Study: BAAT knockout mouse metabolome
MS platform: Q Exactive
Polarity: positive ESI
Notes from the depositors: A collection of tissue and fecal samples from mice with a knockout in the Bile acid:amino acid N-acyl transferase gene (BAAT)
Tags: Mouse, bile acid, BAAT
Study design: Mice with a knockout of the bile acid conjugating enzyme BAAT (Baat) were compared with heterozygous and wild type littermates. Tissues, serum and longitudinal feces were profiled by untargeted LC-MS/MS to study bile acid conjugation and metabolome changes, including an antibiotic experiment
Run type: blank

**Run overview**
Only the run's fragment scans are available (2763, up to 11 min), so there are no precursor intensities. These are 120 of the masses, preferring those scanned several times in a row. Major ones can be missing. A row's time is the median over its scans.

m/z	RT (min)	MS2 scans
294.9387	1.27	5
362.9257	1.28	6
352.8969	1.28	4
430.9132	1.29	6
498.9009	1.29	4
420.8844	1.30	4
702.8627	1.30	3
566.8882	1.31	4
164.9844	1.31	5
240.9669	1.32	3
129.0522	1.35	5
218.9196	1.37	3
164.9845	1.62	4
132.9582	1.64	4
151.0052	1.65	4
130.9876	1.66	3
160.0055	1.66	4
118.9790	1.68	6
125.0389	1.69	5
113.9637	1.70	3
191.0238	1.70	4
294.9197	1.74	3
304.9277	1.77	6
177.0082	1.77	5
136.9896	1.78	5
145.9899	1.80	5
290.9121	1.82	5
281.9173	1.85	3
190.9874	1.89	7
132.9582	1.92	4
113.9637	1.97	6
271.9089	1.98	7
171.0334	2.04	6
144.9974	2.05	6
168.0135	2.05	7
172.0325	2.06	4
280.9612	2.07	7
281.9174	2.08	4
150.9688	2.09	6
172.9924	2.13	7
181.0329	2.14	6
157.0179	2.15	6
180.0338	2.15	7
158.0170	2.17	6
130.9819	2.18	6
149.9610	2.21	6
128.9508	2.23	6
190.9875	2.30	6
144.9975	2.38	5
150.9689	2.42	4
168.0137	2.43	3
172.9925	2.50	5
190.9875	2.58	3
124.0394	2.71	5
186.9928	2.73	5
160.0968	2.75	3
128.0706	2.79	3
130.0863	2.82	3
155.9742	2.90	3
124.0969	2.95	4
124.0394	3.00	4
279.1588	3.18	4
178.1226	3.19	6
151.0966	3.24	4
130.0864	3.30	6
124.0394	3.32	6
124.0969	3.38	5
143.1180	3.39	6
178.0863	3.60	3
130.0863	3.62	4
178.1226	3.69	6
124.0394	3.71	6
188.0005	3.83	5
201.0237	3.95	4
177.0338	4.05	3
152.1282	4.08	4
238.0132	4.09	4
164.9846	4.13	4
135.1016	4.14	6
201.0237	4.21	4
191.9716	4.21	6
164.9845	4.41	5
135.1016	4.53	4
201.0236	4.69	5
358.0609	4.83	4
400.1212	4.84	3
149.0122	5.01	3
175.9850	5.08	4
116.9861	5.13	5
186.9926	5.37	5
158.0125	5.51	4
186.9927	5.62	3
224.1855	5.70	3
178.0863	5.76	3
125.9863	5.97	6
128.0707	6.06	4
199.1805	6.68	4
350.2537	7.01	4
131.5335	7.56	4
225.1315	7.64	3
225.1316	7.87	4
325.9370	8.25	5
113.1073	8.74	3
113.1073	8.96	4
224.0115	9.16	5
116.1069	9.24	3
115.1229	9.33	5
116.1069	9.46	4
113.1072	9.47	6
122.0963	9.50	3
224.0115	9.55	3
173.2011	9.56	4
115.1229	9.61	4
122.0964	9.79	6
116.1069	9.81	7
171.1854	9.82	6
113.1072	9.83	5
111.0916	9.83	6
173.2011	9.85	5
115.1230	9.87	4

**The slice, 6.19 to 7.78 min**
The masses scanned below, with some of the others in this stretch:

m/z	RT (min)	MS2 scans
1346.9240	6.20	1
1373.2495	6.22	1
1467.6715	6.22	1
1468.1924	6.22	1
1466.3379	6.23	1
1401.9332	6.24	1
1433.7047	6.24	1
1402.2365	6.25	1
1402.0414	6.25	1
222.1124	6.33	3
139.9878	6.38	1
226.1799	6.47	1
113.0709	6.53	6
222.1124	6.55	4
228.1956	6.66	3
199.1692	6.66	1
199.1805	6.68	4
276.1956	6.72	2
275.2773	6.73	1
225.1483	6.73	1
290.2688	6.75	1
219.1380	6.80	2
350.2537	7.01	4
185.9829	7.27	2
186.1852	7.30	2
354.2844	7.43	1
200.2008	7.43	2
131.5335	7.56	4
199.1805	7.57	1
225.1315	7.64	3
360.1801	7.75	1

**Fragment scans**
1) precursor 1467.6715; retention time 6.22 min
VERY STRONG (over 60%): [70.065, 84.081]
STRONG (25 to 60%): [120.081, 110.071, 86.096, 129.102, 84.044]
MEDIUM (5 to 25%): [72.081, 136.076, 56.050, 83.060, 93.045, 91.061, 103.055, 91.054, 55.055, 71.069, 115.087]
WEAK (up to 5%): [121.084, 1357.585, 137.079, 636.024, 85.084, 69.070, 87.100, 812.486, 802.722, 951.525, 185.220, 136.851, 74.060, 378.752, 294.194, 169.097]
Fragments with one fitting formula: 136.076 C8H10NO+, 129.102 C6H13N2O+, 120.081 C8H10N+, 115.087 C5H11N2O+, 110.071 C5H8N3+, 103.055 C8H7+, 93.045 C5H5N2+, 91.054 C7H7+, 86.096 C5H12N+, 84.081 C5H10N+, 84.044 C4H6NO+, 83.060 C4H7N2+, 72.081 C4H10N+, 70.065 C4H8N+, 56.050 C3H6N+, 55.055 C4H7+. No confident formula. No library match.

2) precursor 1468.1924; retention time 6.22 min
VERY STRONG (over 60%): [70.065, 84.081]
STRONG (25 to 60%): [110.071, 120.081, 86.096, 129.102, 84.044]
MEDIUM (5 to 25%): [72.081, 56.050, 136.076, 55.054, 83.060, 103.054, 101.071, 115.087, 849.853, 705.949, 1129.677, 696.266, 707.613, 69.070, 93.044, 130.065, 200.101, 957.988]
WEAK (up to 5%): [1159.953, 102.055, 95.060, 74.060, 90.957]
Fragments with one fitting formula: 136.076 C8H10NO+, 130.065 C9H8N+, 129.102 C6H13N2O+, 120.081 C8H10N+, 115.087 C5H11N2O+, 110.071 C5H8N3+, 103.054 C8H7+, 101.071 C4H9N2O+, 93.044 C5H5N2+, 86.096 C5H12N+, 84.081 C5H10N+, 84.044 C4H6NO+, 83.060 C4H7N2+, 72.081 C4H10N+, 70.065 C4H8N+, 69.070 C5H9+, 56.050 C3H6N+, 55.054 C4H7+. No confident formula. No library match.

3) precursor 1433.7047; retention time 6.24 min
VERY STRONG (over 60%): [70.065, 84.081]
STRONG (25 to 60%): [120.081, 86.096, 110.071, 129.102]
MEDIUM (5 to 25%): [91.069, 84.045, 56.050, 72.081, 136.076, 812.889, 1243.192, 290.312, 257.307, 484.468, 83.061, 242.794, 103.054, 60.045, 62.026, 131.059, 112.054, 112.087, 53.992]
Fragments with one fitting formula: 136.076 C8H10NO+, 129.102 C6H13N2O+, 120.081 C8H10N+, 112.087 C5H10N3+, 110.071 C5H8N3+, 103.054 C8H7+, 86.096 C5H12N+, 84.081 C5H10N+, 84.045 C4H6NO+, 83.061 C4H7N2+, 72.081 C4H10N+, 70.065 C4H8N+, 60.045 C2H6NO+, 56.050 C3H6N+. No confident formula. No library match.

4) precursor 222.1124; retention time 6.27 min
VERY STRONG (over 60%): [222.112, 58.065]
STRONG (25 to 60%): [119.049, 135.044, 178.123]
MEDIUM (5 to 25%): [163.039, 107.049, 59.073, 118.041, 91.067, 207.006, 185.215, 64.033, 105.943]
Composition C12H16NO3+; not identified further. Estimated probability 1.00.
Assigned peaks:
  222.112: C12H16NO3+ (precursor)
  178.123: C11H16NO+ (loss of CO2)
  163.039: C9H7O3+ (loss of C3H9N)
  135.044: C8H7O2+ (loss of C4H9NO)
  119.049: C8H7O+
  118.041: C8H6O+•
  107.049: C7H7O+
  58.065: C3H8N+

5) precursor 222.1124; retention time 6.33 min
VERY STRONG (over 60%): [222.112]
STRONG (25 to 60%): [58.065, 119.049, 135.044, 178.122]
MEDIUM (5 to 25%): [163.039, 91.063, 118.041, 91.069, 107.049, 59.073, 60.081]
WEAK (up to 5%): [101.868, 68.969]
Composition C12H16NO3+; not identified further. Estimated probability 1.00.
Assigned peaks:
  222.112: C12H16NO3+ (precursor)
  178.122: C11H16NO+ (loss of CO2)
  163.039: C9H7O3+ (loss of C3H9N)
  135.044: C8H7O2+ (loss of C4H9NO)
  119.049: C8H7O+
  118.041: C8H6O+•
  107.049: C7H7O+
  60.081: C3H10N+
  58.065: C3H8N+

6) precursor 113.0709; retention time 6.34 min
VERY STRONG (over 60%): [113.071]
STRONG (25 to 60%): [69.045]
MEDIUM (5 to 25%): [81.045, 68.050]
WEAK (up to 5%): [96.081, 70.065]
Ion C5H9N2O+, likely [M+H]+ of C5H8N2O; structure open. Estimated probability 0.97. Class: Azoles.
Assigned peaks:
  113.071: C5H9N2O+ (precursor)
  81.045: C4H5N2+ (loss of CH4O)
  70.065: C4H8N+ (loss of HNCO)
  69.045: C3H5N2+ (loss of C2H4O)
  68.050: C4H6N+ (loss of CH3NO)
Candidates for C5H8N2O [M+H]+, with the chance of each:
  39% OCCn1ccnc1
  15% 2-pyrazol-1-ylethanol, OCCn1cccn1
  46% not listed

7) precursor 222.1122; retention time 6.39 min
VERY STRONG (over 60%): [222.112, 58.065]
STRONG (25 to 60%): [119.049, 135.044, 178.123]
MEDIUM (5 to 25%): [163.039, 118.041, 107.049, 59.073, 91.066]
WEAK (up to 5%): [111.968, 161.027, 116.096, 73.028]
Composition C12H16NO3+; not identified further. Estimated probability 1.00.
Assigned peaks:
  222.112: C12H16NO3+ (precursor)
  178.123: C11H16NO+ (loss of CO2)
  163.039: C9H7O3+ (loss of C3H9N)
  135.044: C8H7O2+ (loss of C4H9NO)
  119.049: C8H7O+
  118.041: C8H6O+•
  107.049: C7H7O+
  73.028: C3H5O2+
  58.065: C3H8N+

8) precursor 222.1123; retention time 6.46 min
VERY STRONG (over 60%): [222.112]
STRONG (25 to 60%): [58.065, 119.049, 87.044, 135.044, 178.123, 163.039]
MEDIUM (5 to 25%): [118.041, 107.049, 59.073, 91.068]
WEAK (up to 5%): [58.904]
Composition C12H16NO3+; not identified further. Estimated probability 1.00.
Assigned peaks:
  222.112: C12H16NO3+ (precursor)
  178.123: C11H16NO+ (loss of CO2)
  163.039: C9H7O3+ (loss of C3H9N)
  135.044: C8H7O2+ (loss of C4H9NO)
  119.049: C8H7O+
  118.041: C8H6O+•
  107.049: C7H7O+
  87.044: C4H7O2+
  58.065: C3H8N+

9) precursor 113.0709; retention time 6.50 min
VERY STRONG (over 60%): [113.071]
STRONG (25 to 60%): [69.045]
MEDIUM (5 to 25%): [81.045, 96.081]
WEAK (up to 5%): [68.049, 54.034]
Ion C5H9N2O+, likely [M+H]+ of C5H8N2O; structure open. Estimated probability 0.97. Class: Azoles.
Assigned peaks:
  113.071: C5H9N2O+ (precursor)
  81.045: C4H5N2+ (loss of CH4O)
  69.045: C3H5N2+ (loss of C2H4O)
  68.049: C4H6N+ (loss of CH3NO)
  54.034: C3H4N+ (loss of C2H5NO)
Candidates for C5H8N2O [M+H]+, with the chance of each:
  39% OCCn1ccnc1
  15% 2-pyrazol-1-ylethanol, OCCn1cccn1
  46% not listed

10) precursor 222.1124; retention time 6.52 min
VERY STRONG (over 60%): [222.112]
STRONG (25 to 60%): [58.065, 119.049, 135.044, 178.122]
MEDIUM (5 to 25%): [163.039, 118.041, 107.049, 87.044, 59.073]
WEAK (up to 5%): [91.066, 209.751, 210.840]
Composition C12H16NO3+; not identified further. Estimated probability 1.00.
Assigned peaks:
  222.112: C12H16NO3+ (precursor)
  178.122: C11H16NO+ (loss of CO2)
  163.039: C9H7O3+ (loss of C3H9N)
  135.044: C8H7O2+ (loss of C4H9NO)
  119.049: C8H7O+
  118.041: C8H6O+•
  107.049: C7H7O+
  87.044: C4H7O2+
  58.065: C3H8N+

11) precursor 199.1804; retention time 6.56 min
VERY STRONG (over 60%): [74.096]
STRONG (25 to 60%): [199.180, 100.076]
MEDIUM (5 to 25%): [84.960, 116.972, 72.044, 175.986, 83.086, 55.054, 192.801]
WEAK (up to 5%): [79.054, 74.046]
Ion C11H23N2O+, likely [M+H]+ of C11H22N2O; structure open. Estimated probability 0.93. Class: Organic carbonic acids and derivatives.
Assigned peaks:
  199.180: C11H23N2O+ (precursor)
  100.076: C5H10NO+ (loss of C6H13N)
  83.086: C6H11+
  79.054: C6H7+
  74.096: C4H12N+
  72.044: C3H6NO+
  55.054: C4H7+
Candidates for C11H22N2O [M+H]+, with the chance of each:
  20% 3-cyclohexyl-1,1-diethylurea, CCN(CC)C(=O)NC1CCCCC1
  80% not listed

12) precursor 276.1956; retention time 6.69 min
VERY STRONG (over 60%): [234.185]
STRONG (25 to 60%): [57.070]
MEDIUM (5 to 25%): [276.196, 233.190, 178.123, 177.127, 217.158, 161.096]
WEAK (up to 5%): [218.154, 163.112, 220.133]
Composition C17H26NO2+; not identified further. Estimated probability 0.93.
Assigned peaks:
  276.196: C17H26NO2+ (precursor)
  234.185: C15H24NO+ (loss of C2H2O)
  233.190: C16H25O+ (loss of HNCO)
  217.158: C15H21O+ (loss of C2H5NO)
  178.123: C11H16NO+ (loss of C6H10O)
  177.127: C12H17O+ (loss of C5H9NO)
  161.096: C11H13O+
  57.070: C4H9+

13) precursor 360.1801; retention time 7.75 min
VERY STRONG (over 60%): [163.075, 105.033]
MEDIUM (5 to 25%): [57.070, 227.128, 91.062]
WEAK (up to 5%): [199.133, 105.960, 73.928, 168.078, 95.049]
Composition C20H26NO5+; not identified further. Estimated probability 0.97. Class: Benzene and substituted derivatives.
Assigned peaks:
  227.128: C12H19O4+
  199.133: C11H19O3+
  163.075: C10H11O2+
  105.033: C7H5O+
  95.049: C6H7O+
  57.070: C4H9+

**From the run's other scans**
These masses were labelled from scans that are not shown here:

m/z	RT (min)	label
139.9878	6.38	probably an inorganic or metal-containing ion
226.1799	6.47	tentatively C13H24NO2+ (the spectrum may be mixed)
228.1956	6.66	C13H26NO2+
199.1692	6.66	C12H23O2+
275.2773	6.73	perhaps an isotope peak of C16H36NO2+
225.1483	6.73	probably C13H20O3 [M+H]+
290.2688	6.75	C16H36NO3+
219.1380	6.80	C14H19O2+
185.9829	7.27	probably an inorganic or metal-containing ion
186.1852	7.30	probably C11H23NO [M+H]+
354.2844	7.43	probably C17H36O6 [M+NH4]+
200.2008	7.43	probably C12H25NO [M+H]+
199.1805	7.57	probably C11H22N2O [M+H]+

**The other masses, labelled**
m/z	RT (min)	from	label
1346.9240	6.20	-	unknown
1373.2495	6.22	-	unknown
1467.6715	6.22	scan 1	unknown
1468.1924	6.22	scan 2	unknown
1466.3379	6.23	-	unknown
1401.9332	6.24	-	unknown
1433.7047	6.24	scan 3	unknown
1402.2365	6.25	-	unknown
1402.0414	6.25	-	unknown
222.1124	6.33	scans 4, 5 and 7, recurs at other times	C12H16NO3+ (perhaps background, or a peak's tail)
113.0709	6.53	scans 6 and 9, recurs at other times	probably C5H8N2O [M+H]+ (perhaps background, or a peak's tail)
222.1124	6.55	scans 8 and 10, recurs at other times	C12H16NO3+ (perhaps background, or a peak's tail)
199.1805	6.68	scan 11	probably C11H22N2O [M+H]+
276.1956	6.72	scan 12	C17H26NO2+
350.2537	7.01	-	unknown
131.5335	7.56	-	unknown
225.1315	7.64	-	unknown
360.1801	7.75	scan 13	C20H26NO5+